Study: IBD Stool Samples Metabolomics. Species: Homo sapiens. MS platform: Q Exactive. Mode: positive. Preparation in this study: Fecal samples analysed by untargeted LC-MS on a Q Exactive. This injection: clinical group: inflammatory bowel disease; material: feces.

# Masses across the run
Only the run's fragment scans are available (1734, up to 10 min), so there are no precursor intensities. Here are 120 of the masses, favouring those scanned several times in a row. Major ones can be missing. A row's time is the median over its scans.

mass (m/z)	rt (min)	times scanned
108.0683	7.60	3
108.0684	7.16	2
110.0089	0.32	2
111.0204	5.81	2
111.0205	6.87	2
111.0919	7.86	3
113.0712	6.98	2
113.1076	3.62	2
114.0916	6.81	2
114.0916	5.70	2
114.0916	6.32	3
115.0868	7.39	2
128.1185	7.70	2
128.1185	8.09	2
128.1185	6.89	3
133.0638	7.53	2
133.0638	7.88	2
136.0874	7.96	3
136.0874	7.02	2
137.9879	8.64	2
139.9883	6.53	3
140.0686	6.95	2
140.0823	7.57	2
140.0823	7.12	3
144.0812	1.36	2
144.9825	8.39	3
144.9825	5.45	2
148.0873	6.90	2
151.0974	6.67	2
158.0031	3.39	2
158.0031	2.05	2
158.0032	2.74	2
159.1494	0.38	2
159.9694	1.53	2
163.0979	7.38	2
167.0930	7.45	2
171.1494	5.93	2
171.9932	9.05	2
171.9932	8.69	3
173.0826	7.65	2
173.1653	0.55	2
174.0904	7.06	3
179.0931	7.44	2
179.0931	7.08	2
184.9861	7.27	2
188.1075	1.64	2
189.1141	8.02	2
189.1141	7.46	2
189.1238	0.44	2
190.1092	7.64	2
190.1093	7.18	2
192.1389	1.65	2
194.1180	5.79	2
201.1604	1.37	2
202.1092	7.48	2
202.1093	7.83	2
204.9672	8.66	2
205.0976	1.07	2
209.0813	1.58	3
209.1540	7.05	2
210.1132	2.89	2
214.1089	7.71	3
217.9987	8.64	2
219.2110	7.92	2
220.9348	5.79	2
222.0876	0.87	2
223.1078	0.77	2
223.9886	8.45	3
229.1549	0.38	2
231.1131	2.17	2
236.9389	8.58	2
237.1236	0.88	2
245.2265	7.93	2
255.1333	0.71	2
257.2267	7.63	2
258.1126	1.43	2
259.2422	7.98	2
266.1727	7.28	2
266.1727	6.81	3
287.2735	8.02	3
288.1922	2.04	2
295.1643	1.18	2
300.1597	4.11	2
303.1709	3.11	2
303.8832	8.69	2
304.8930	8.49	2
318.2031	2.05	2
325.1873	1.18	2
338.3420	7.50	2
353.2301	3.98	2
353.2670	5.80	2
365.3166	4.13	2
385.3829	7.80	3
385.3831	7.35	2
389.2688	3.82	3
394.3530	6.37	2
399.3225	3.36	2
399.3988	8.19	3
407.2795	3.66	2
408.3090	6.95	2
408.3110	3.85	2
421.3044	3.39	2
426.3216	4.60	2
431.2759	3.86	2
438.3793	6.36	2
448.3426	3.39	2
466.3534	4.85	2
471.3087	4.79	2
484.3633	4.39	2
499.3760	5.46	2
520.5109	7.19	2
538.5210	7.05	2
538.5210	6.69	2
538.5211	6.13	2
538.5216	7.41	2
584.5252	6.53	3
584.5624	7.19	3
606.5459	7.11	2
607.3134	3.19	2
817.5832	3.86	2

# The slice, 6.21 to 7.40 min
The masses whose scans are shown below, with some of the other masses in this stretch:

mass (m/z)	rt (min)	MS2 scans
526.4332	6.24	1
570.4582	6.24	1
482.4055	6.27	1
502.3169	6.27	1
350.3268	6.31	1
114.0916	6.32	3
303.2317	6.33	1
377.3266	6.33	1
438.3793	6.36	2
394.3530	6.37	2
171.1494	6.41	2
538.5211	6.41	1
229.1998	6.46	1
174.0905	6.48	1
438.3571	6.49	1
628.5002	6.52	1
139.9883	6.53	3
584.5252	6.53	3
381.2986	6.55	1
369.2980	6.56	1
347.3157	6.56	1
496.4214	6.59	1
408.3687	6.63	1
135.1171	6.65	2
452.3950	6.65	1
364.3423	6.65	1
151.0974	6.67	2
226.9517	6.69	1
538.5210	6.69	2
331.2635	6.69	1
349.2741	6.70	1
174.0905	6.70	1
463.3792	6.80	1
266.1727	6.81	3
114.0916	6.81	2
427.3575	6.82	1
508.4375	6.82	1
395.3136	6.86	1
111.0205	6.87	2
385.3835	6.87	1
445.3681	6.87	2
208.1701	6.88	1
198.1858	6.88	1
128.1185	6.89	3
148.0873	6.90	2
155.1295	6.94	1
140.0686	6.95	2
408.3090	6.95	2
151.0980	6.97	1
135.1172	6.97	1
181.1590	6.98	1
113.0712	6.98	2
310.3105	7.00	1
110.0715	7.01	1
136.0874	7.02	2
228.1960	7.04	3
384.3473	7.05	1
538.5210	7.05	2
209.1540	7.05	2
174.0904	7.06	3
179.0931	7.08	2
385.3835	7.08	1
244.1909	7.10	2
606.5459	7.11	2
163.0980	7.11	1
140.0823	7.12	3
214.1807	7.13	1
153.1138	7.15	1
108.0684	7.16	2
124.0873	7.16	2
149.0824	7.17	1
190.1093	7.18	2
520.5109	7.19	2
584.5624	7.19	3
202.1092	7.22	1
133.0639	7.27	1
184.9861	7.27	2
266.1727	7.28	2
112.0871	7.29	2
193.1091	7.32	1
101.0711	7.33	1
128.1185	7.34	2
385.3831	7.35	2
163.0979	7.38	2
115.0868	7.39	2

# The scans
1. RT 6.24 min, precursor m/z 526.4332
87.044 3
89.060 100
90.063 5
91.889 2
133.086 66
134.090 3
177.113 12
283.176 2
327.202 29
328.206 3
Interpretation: Likely formula C27H56O8 ([M+NH4]+, ion C27H60NO8+). Likely class: Organooxygen compounds.
Candidates for C27H56O8 [M+NH4]+, with the chance of each: 19% CCCCCCCCCCCCCOCCOCCOCCOCCOCCOCCOCCO | 10% CCCCCCCCCCCC(C)OCCOCCOCCOCCOCCOCCOCCO (in silico) | 71% something else
Fragment ions: 327.202: C14H31O8+

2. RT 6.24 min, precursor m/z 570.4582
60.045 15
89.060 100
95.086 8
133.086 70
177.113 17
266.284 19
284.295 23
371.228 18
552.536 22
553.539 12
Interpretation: Composition C29H64NO9+; not identified further. Likely class: Organooxygen compounds.
Fragment ions: 89.060: C4H9O2+ | 95.086: C7H11+ | 133.086: C6H13O3+ | 177.113: C8H17O4+ | 266.284: C18H36N+ | 284.295: C18H38NO+ | 371.228: C16H35O9+

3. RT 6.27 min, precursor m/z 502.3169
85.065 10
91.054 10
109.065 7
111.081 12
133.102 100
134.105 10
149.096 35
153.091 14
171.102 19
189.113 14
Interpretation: [M+NH4]+ of C29H40O6; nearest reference CCCc1ccc(C2OC(C(O)CO)C3OC(c4ccc(CCC)cc4)OC(CCC)C3O2)cc1, or a close isomer. Class: Benzene and substituted derivatives.
Fragment ions: 85.065: C5H9O+ | 91.054: C7H7+ | 109.065: C7H9O+ | 133.102: C10H13+ | 149.096: C10H13O+ | 153.091: C9H13O2+ | 171.102: C9H15O3+ | 189.113: C9H17O4+

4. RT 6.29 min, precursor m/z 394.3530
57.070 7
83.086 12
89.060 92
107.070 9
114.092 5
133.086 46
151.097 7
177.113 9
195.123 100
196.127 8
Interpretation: Likely formula C21H44O5 ([M+NH4]+, ion C21H48NO5+). Likely class: Organooxygen compounds.
Candidates for C21H44O5 [M+NH4]+, with the chance of each: 13% 2-[2-[2-(2-tridecoxyethoxy)ethoxy]ethoxy]ethanol, CCCCCCCCCCCCCOCCOCCOCCOCCO | 6% 2-[2-[2-(2-tridecan-7-yloxyethoxy)ethoxy]ethoxy]ethanol, CCCCCCC(CCCCCC)OCCOCCOCCOCCO | 4% CCCCCCCCCCCC(C)OCCOCCOCCOCCO (in silico) | 77% something else
Fragment ions: 57.070: C4H9+ | 83.086: C6H11+ | 107.070: C4H11O3+ | 151.097: C6H15O4+ | 195.123: C8H19O5+

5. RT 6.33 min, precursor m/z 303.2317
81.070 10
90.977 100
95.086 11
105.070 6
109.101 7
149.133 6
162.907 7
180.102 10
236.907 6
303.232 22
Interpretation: Composition C20H31O2+; not identified further. Some main peaks are unassigned, so the spectrum may be mixed.

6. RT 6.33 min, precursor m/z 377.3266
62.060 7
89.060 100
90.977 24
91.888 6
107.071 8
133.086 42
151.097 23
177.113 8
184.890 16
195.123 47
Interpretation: Appears at about the same time as scan 4, and together they fit one molecule, C21H44O5, as [M+NH4]+ there and [M+H]+ here. So this ion is probably C21H45O5+.
Candidates for C21H44O5 [M+H]+, with the chance of each: 46% 2-[2-[2-(2-tridecoxyethoxy)ethoxy]ethoxy]ethanol, CCCCCCCCCCCCCOCCOCCOCCOCCO | 3% 2-[2-[2-[2-(11-methyldodecoxy)ethoxy]ethoxy]ethoxy]ethanol, CC(C)CCCCCCCCCCOCCOCCOCCOCCO | 51% something else
Fragment ions: 107.071: C4H11O3+ | 151.097: C6H15O4+ | 195.123: C8H19O5+

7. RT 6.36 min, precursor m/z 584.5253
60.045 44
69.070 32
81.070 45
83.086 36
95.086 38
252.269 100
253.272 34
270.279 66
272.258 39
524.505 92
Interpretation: Likely formula C35H69NO5 ([M+H]+, ion C35H70NO5+).
Fragment ions: 60.045: C2H6NO+ | 69.070: C5H9+ | 81.070: C6H9+ | 83.086: C6H11+ | 95.086: C7H11+ | 252.269: C17H34N+ | 270.279: C17H36NO+ | 272.258: C16H34NO2+ | 524.505: C33H66NO3+ (C2H4O2 lost)

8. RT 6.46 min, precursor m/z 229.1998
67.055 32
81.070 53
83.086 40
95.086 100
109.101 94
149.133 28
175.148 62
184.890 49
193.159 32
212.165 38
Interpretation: Tentative composition C13H26NO2+. The selected precursor is its M+1 isotope peak.

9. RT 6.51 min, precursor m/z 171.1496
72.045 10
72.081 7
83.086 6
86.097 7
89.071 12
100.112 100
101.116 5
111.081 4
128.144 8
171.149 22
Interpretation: Likely formula C9H18N2O ([M+H]+, ion C9H19N2O+).
Candidates for C9H18N2O [M+H]+, with the chance of each: 4% 3-amino-N-cyclohexylpropanamide, NCCC(=O)NC1CCCCC1 | 4% 1-Cyclohexyl-3-ethylurea, CCNC(=O)NC1CCCCC1 | 3% 2-amino-N-cyclohexylpropanamide, CC(N)C(=O)NC1CCCCC1 | 89% something else
Fragment ions: 72.045: C3H6NO+ (C6H13N lost) | 72.081: C4H10N+ (C5H9NO lost) | 83.086: C6H11+ (C3H8N2O lost) | 86.097: C5H12N+ (C4H7NO lost) | 89.071: C3H9N2O+ (C6H10 lost) | 100.112: C6H14N+ (C3H5NO lost) | 111.081: C7H11O+ (C2H8N2 lost) | 128.144: C8H18N+ (HNCO lost) | 171.149: precursor

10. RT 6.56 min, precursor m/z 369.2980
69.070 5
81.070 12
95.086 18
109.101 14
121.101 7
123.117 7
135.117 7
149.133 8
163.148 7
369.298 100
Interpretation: C20H42NaO4+ fits the precursor's mass; [M+Na]+ of C20H42O4. Structure not assigned.
Fragment ions: 69.070: C5H9+ | 81.070: C6H9+ | 95.086: C7H11+ | 109.101: C8H13+ | 121.101: C9H13+ | 123.117: C9H15+ | 135.117: C10H15+ | 149.133: C11H17+ | 163.148: C12H19+ | 369.298: precursor

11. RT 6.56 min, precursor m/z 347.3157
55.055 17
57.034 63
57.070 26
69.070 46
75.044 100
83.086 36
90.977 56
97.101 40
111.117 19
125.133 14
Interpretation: Comes out with scan 10, and the two masses fit one molecule, C20H42O4, as [M+Na]+ there and [M+H]+ here. The ion is then C20H43O4+.
Candidates for C20H42O4 [M+H]+, with the chance of each: 5% 3-(2-hydroxyheptadecoxy)propane-1,2-diol, CCCCCCCCCCCCCCCC(O)COCC(O)CO | 5% 1-O-(2R-methoxy-hexadecyl)-glycerol, CCCCCCCCCCCCCCC(COCC(O)CO)OC | 90% something else
Fragment ions: 55.055: C4H7+ | 57.034: C3H5O+ | 57.070: C4H9+ | 69.070: C5H9+ | 75.044: C3H7O2+ | 83.086: C6H11+ | 97.101: C7H13+ | 111.117: C8H15+ | 125.133: C9H17+

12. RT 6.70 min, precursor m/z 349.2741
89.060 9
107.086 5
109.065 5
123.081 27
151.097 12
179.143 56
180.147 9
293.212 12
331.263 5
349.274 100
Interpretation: Composition C22H37O3+; not identified further.
Fragment ions: 107.086: C8H11+ | 109.065: C7H9O+ | 123.081: C8H11O+ | 179.143: C12H19O+ | 293.212: C18H29O3+ (C4H8 lost) | 331.263: C22H35O2+ (H2O lost) | 349.274: precursor

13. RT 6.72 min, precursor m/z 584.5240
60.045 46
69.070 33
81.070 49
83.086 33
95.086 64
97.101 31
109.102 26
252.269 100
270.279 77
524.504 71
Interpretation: Likely formula C35H69NO5 ([M+H]+, ion C35H70NO5+).
Fragment ions: 60.045: C2H6NO+ | 69.070: C5H9+ | 81.070: C6H9+ | 83.086: C6H11+ | 95.086: C7H11+ | 97.101: C7H13+ | 109.102: C8H13+ | 252.269: C17H34N+ | 270.279: C17H36NO+ | 524.504: C33H66NO3+ (C2H4O2 lost)

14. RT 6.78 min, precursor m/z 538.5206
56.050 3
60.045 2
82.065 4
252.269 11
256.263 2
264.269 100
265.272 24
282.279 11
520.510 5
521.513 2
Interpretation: Cer 18:1;O2/16:0, C34H67NO3, [M+H]+; ceramide by its class-specific fragments.
Fragment ions: 82.065: C5H8N+ | 252.269: C17H34N+ | 264.269: C18H34N+ | 282.279: C18H36NO+ | 520.510: C34H66NO2+ (H2O lost)

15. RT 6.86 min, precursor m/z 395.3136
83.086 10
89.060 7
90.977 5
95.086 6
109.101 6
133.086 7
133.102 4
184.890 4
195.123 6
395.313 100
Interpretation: Low-mass fragments fit 133.102 C10H13+, 133.086 C6H13O3+, 109.101 C8H13+, 95.086 C7H11+, 89.060 C4H9O2+, 83.086 C6H11+. Possible markers: 133.086 (polyethylene glycol unit), 89.060 (polyethylene glycol unit).

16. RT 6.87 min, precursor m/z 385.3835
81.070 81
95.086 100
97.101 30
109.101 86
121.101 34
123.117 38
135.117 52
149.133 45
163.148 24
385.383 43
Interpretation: Tentative composition C28H49+.
Candidates, with the chance of each: 27% Campestanol, CC(C)C(C)CCC(C)C1CCC2C3CCC4CC(O)CCC4(C)C3CCC12C as [M+H-H2O]+ | 7% CC(CCCC(C)(C)C)C1CCC2C3CCC4CC(O)CCC4(C)C3CCC12C as [M+H-H2O]+ | 3% CC(C)CCCC(C)C1CCC2C3CCC4(C)C=CCCC4(C)C3CCC12C as [M+H]+ | 63% something else
Fragment ions: 81.070: C6H9+ | 95.086: C7H11+ | 97.101: C7H13+ | 109.101: C8H13+ | 121.101: C9H13+ | 123.117: C9H15+ | 135.117: C10H15+ | 149.133: C11H17+ | 163.148: C12H19+ | 385.383: precursor

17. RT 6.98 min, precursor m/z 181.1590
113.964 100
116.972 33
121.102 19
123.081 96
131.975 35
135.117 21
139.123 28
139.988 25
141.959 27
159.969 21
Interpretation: Tentative composition C12H21O+. Some main peaks are unassigned, so the spectrum may be mixed.

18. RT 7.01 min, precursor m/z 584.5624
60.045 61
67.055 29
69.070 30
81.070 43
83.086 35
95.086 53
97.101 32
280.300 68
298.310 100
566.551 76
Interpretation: Likely formula C36H73NO4 ([M+H]+, ion C36H74NO4+). Likely class: Sphingolipids.
Fragment ions: 60.045: C2H6NO+ | 67.055: C5H7+ | 69.070: C5H9+ | 81.070: C6H9+ | 83.086: C6H11+ | 95.086: C7H11+ | 97.101: C7H13+ | 280.300: C19H38N+ | 298.310: C19H40NO+ | 566.551: C36H72NO3+ (H2O lost)

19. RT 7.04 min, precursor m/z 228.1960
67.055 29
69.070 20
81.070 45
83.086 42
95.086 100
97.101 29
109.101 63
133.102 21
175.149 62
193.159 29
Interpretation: Composition C13H26NO2+; not identified further.
Fragment ions: 67.055: C5H7+ | 69.070: C5H9+ | 81.070: C6H9+ | 83.086: C6H11+ | 95.086: C7H11+ | 97.101: C7H13+ | 109.101: C8H13+ | 133.102: C10H13+ | 175.149: C13H19+ (2 H2O + NH3 lost) | 193.159: C13H21O+ (H2O + NH3 lost)

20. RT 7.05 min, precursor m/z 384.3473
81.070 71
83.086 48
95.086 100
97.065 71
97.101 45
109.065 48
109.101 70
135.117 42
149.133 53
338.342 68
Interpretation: Composition C23H46NO3+; not identified further.
Fragment ions: 81.070: C6H9+ | 83.086: C6H11+ | 95.086: C7H11+ | 97.065: C6H9O+ | 97.101: C7H13+ | 109.065: C7H9O+ | 109.101: C8H13+ | 135.117: C10H15+ | 149.133: C11H17+ | 338.342: C22H44NO+ (CH2O2 lost)

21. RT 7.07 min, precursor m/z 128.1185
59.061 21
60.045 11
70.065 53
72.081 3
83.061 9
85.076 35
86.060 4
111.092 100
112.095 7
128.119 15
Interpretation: Composition C6H14N3+; not identified further.
Candidates for C6H13N3 [M+H]+, with the chance of each: 10% 2-(2-methyl-4,5-dihydroimidazol-1-yl)ethanamine, CC1=NCCN1CCN | 90% something else
Fragment ions: 59.061: C2H7N2+ (C4H7N lost) | 70.065: C4H8N+ (C2H6N2 lost) | 83.061: C4H7N2+ (C2H7N lost) | 85.076: C4H9N2+ (C2H5N lost) | 111.092: C6H11N2+ (NH3 lost) | 128.119: precursor

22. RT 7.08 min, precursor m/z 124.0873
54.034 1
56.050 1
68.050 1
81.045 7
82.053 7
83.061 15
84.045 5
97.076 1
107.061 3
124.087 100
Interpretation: Composition C6H10N3+; not identified further.
Fragment ions: 54.034: C3H4N+ (C3H6N2 lost) | 56.050: C3H6N+ (C3H4N2 lost) | 68.050: C4H6N+ (C2H4N2 lost) | 81.045: C4H5N2+ (C2H5N lost) | 83.061: C4H7N2+ (C2H3N lost) | 97.076: C5H9N2+ (HCN lost) | 107.061: C6H7N2+ (NH3 lost) | 124.087: precursor

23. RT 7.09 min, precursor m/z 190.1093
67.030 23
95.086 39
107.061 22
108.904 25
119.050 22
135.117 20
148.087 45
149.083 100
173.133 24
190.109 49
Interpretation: Composition C9H12N5+; not identified further.
Fragment ions: 67.030: C3H3N2+ | 107.061: C6H7N2+ (C3H5N3 lost) | 148.087: C8H10N3+ (CH2N2 lost) | 149.083: C7H9N4+ (C2H3N lost) | 190.109: precursor

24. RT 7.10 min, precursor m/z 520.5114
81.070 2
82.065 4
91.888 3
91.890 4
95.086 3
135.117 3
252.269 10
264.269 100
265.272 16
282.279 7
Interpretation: Cer 18:1;O2/16:0, C34H67NO3, [M+H-H2O]+; ceramide by its class-specific fragments. Double-bond positions are not determined.
Fragment ions: 252.269: C17H34N+ | 264.269: C18H34N+ | 282.279: C18H36NO+

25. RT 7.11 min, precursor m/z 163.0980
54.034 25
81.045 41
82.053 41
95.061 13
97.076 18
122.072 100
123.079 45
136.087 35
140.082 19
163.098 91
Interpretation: Composition C8H11N4+; not identified further.
Fragment ions: 54.034: C3H4N+ | 81.045: C4H5N2+ (C4H6N2 lost) | 95.061: C5H7N2+ (C3H4N2 lost) | 97.076: C5H9N2+ (C3H2N2 lost) | 122.072: C6H8N3+ (C2H3N lost) | 123.079: C6H9N3+• | 136.087: C7H10N3+ (HCN lost) | 163.098: precursor

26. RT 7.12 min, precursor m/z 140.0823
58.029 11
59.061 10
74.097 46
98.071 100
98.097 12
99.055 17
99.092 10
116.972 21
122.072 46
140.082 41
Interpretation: Likely formula C6H9N3O ([M+H]+, ion C6H10N3O+).
Fragment ions: 58.029: C2H4NO+ (C4H6N2 lost) | 59.061: C2H7N2+ (C4H3NO lost) | 98.071: C4H8N3+ (C2H2O lost) | 99.055: C4H7N2O+ (C2H3N lost) | 122.072: C6H8N3+ (H2O lost) | 140.082: precursor

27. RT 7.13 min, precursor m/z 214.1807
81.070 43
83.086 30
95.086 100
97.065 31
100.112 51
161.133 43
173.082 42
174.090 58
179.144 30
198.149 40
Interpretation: Composition C12H24NO2+; not identified further.
Fragment ions: 81.070: C6H9+ | 83.086: C6H11+ | 95.086: C7H11+ | 97.065: C6H9O+ | 161.133: C12H17+ (2 H2O + NH3 lost) | 179.144: C12H19O+ (H2O + NH3 lost) | 198.149: C11H20NO2+ (CH4 lost)

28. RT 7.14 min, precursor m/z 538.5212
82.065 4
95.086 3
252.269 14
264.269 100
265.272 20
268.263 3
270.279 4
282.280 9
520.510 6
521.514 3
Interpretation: ceramide; Cer 18:1;O2/16:0; C34H67NO3; [M+H]+.
Fragment ions: 82.065: C5H8N+ | 252.269: C17H34N+ | 264.269: C18H34N+ | 270.279: C17H36NO+ | 282.280: C18H36NO+ | 520.510: C34H66NO2+ (H2O lost)

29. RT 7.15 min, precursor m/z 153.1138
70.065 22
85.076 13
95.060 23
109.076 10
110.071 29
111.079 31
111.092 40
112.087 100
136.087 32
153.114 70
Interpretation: Composition C7H13N4+; not identified further.
Fragment ions: 70.065: C4H8N+ (C3H5N3 lost) | 85.076: C4H9N2+ (C3H4N2 lost) | 95.060: C5H7N2+ (C2H6N2 lost) | 109.076: C6H9N2+ (CH4N2 lost) | 110.071: C5H8N3+ (C2H5N lost) | 111.092: C6H11N2+ (CH2N2 lost) | 112.087: C5H10N3+ (C2H3N lost) | 136.087: C7H10N3+ (NH3 lost) | 153.114: precursor

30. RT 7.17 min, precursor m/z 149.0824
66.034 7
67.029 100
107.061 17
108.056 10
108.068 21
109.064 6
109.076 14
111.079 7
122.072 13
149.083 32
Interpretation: Composition C7H9N4+; not identified further.
Fragment ions: 66.034: C4H4N+ (C3H5N3 lost) | 67.029: C3H3N2+ (C4H6N2 lost) | 107.061: C6H7N2+ (CH2N2 lost) | 108.056: C5H6N3+ (C2H3N lost) | 108.068: C6H8N2+• | 109.076: C6H9N2+ (CN2 lost) | 122.072: C6H8N3+ (HCN lost) | 149.083: precursor

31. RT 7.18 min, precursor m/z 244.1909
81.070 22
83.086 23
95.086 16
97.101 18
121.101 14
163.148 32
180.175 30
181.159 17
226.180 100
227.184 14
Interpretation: Likely formula C13H25NO3 ([M+H]+, ion C13H26NO3+). Likely class: Fatty Acyls.
Candidates for C13H25NO3 [M+H]+, with the chance of each: 21% 13-amino-13-oxotridecanoic acid, NC(=O)CCCCCCCCCCCC(=O)O (in silico) | 79% something else
Fragment ions: 81.070: C6H9+ | 83.086: C6H11+ | 95.086: C7H11+ | 97.101: C7H13+ | 121.101: C9H13+ | 163.148: C12H19+ | 180.175: C12H22N+ (CH2O2 + H2O lost) | 181.159: C12H21O+ (CH5NO2 lost) | 226.180: C13H24NO2+ (H2O lost)

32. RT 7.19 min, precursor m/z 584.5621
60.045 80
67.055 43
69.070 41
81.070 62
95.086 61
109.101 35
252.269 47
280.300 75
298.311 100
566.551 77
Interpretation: Likely formula C36H73NO4 ([M+H]+, ion C36H74NO4+). Likely class: Sphingolipids.
Fragment ions: 60.045: C2H6NO+ | 67.055: C5H7+ | 69.070: C5H9+ | 81.070: C6H9+ | 95.086: C7H11+ | 109.101: C8H13+ | 252.269: C17H34N+ | 280.300: C19H38N+ | 298.311: C19H40NO+ | 566.551: C36H72NO3+ (H2O lost)

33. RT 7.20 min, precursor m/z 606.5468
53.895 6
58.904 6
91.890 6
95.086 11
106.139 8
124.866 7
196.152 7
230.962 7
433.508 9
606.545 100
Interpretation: Appears at about the same time as scan 18, and together they fit one molecule, C36H73NO4, as [M+H]+ there and [M+Na]+ here. Without that clue: Tentative composition C38H72NO4+.

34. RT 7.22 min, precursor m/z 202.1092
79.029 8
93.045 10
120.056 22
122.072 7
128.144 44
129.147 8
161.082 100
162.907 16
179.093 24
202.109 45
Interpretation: Composition C10H12N5+; not identified further.
Fragment ions: 79.029: C4H3N2+ | 93.045: C5H5N2+ | 120.056: C6H6N3+ (C4H6N2 lost) | 122.072: C6H8N3+ (C4H4N2 lost) | 161.082: C8H9N4+ (C2H3N lost) | 202.109: precursor

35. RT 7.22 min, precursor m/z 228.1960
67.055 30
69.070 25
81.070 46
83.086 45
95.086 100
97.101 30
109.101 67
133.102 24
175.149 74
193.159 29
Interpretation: Composition C13H26NO2+; not identified further.
Fragment ions: 67.055: C5H7+ | 69.070: C5H9+ | 81.070: C6H9+ | 83.086: C6H11+ | 95.086: C7H11+ | 97.101: C7H13+ | 109.101: C8H13+ | 133.102: C10H13+ | 175.149: C13H19+ (2 H2O + NH3 lost) | 193.159: C13H21O+ (H2O + NH3 lost)

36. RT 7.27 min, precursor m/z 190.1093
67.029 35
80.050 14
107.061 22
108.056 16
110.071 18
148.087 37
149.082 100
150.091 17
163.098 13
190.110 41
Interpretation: Composition C9H12N5+; not identified further.
Fragment ions: 67.029: C3H3N2+ | 80.050: C5H6N+ | 107.061: C6H7N2+ (C3H5N3 lost) | 108.056: C5H6N3+ (C4H6N2 lost) | 110.071: C5H8N3+ (C4H4N2 lost) | 148.087: C8H10N3+ (CH2N2 lost) | 149.082: C7H9N4+ (C2H3N lost) | 150.091: C7H10N4+• | 163.098: C8H11N4+ (HCN lost) | 190.110: precursor

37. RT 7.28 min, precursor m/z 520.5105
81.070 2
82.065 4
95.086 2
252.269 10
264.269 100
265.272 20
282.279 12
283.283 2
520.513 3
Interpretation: [M+H-H2O]+ of Cer 18:1;O2/16:0, C34H67NO3 (rule-based lipid annotation).
Fragment ions: 252.269: C17H34N+ | 264.269: C18H34N+ | 282.279: C18H36NO+ | 520.513: precursor

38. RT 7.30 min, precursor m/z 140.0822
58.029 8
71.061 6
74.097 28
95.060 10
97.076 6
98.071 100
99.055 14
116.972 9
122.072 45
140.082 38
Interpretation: Likely formula C6H9N3O ([M+H]+, ion C6H10N3O+).
Fragment ions: 58.029: C2H4NO+ (C4H6N2 lost) | 71.061: C3H7N2+ (C3H3NO lost) | 95.060: C5H7N2+ (CH3NO lost) | 97.076: C5H9N2+ (HNCO lost) | 98.071: C4H8N3+ (C2H2O lost) | 99.055: C4H7N2O+ (C2H3N lost) | 122.072: C6H8N3+ (H2O lost) | 140.082: precursor

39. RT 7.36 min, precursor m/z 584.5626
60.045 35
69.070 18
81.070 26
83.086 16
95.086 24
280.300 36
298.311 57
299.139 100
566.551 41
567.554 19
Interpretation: Composition C36H74NO4+; not identified further. Likely class: Sphingolipids.
Fragment ions: 60.045: C2H6NO+ | 69.070: C5H9+ | 81.070: C6H9+ | 83.086: C6H11+ | 95.086: C7H11+ | 280.300: C19H38N+ | 298.311: C19H40NO+ | 566.551: C36H72NO3+ (H2O lost)

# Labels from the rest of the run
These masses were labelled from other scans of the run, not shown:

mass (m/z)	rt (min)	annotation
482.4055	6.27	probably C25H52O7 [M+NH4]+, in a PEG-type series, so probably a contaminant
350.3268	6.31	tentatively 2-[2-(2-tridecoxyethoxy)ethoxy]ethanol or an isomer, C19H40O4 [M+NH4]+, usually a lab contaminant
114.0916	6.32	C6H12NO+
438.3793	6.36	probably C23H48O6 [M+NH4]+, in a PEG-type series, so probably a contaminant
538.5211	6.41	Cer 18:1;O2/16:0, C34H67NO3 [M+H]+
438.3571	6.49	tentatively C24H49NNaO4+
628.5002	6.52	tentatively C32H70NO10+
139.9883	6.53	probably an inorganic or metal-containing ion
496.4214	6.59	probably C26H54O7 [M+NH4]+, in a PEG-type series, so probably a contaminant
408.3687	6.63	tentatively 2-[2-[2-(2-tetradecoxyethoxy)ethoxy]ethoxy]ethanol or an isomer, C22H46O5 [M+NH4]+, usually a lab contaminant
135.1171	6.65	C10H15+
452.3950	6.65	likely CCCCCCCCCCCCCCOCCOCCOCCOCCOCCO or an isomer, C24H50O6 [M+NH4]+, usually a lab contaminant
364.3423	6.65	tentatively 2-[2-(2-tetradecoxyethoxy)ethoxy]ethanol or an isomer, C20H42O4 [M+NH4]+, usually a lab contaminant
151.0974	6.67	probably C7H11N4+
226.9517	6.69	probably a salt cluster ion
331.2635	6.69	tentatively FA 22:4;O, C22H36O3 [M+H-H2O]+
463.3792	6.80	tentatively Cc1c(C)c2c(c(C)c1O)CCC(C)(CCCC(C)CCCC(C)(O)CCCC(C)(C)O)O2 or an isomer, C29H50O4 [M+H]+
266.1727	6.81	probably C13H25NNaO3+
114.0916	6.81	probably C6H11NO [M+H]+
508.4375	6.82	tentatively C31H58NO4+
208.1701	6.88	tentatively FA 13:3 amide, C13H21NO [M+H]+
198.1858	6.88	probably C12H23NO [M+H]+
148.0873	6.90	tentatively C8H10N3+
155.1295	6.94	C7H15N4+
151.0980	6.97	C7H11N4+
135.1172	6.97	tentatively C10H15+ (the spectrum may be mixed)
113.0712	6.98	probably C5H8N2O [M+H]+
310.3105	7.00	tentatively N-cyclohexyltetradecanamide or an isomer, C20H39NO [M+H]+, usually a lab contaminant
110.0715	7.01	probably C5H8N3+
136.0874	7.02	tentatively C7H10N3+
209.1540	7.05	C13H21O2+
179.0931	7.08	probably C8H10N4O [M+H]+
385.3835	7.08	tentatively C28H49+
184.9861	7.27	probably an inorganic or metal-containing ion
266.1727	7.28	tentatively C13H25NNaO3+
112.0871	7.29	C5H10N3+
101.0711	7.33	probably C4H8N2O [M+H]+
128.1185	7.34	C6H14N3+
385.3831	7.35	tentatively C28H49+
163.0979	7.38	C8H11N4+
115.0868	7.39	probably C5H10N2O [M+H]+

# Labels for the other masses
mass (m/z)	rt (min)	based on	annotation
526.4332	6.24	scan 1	probably C27H56O8 [M+NH4]+, in a PEG-type series, so probably a contaminant
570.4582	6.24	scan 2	C29H64NO9+, in a PEG-type series, so probably a contaminant
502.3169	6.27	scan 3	tentatively CCCc1ccc(C2OC(C(O)CO)C3OC(c4ccc(CCC)cc4)OC(CCC)C3O2)cc1 or an isomer, C29H40O6 [M+NH4]+
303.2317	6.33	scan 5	probably C20H31O2+ (the spectrum may be mixed)
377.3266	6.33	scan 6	probably C21H44O5 [M+H]+
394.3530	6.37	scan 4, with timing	probably [M+NH4]+ of the molecule that gives 377.3266 (C21H44O5)
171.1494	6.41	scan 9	probably C9H18N2O [M+H]+
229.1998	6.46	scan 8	perhaps an isotope peak of C13H26NO2+
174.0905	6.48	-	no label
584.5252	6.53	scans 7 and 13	probably C35H69NO5 [M+H]+
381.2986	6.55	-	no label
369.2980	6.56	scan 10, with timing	probably [M+Na]+ of the molecule that gives 347.3157 (C20H42O4)
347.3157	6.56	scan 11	probably C20H42O4 [M+H]+
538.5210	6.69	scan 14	Cer 18:1;O2/16:0, C34H67NO3 [M+H]+
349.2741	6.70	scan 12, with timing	probably [M+H]+ of the molecule that gives 331.2635 (tentatively FA 22:4;O)
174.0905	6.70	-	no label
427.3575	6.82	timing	probably [M+H-2H2O]+ of the molecule that gives 463.3792 (C29H50O4)
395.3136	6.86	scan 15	no label
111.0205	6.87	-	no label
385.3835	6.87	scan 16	tentatively C28H49+
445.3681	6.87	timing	probably [M+H-H2O]+ of the molecule that gives 463.3792 (C29H50O4)
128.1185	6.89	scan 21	C6H14N3+
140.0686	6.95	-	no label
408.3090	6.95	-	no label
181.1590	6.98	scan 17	tentatively C12H21O+ (the spectrum may be mixed)
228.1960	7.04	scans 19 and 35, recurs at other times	C13H26NO2+ (perhaps background, or a peak's tail)
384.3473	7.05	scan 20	C23H46NO3+
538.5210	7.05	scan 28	Cer 18:1;O2/16:0, C34H67NO3 [M+H]+
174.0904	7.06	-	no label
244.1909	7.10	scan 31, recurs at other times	probably C13H25NO3 [M+H]+ (perhaps background, or a peak's tail)
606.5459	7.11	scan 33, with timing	tentatively C38H72NO4+, though it may just be [M+Na]+ of the molecule that gives 584.5624 (C36H73NO4)
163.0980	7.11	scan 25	C8H11N4+
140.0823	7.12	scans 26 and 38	probably C6H9N3O [M+H]+
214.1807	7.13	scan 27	C12H24NO2+
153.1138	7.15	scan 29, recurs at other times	C7H13N4+ (perhaps background, or a peak's tail)
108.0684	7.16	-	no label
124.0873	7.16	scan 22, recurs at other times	C6H10N3+ (perhaps background, or a peak's tail)
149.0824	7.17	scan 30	C7H9N4+
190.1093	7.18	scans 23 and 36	C9H12N5+
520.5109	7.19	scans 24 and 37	Cer 18:1;O2/16:0, C34H67NO3 [M+H-H2O]+
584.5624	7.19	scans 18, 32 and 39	probably C36H73NO4 [M+H]+
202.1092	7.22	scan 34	C10H12N5+
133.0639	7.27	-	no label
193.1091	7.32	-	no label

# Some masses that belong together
- At 6.33 min, 2 masses probably come from one molecule, C21H44O5: 377.3266 [M+H]+ and 394.3530 [M+NH4]+.
- At 6.56 min, 2 masses probably come from one molecule, C20H42O4: 347.3157 [M+H]+ and 369.2980 [M+Na]+.
- At 6.69 min, 2 masses probably come from one molecule, tentatively FA 22:4;O (C22H36O3): 331.2635 [M+H-H2O]+ and 349.2741 [M+H]+.
- At 6.80 min, 3 masses probably come from one molecule, tentatively Cc1c(C)c2c(c(C)c1O)CCC(C)(CCCC(C)CCCC(C)(O)CCCC(C)(C)O)O2 or an isomer (C29H50O4): 463.3792 [M+H]+, 445.3681 [M+H-H2O]+ and 427.3575 [M+H-2H2O]+.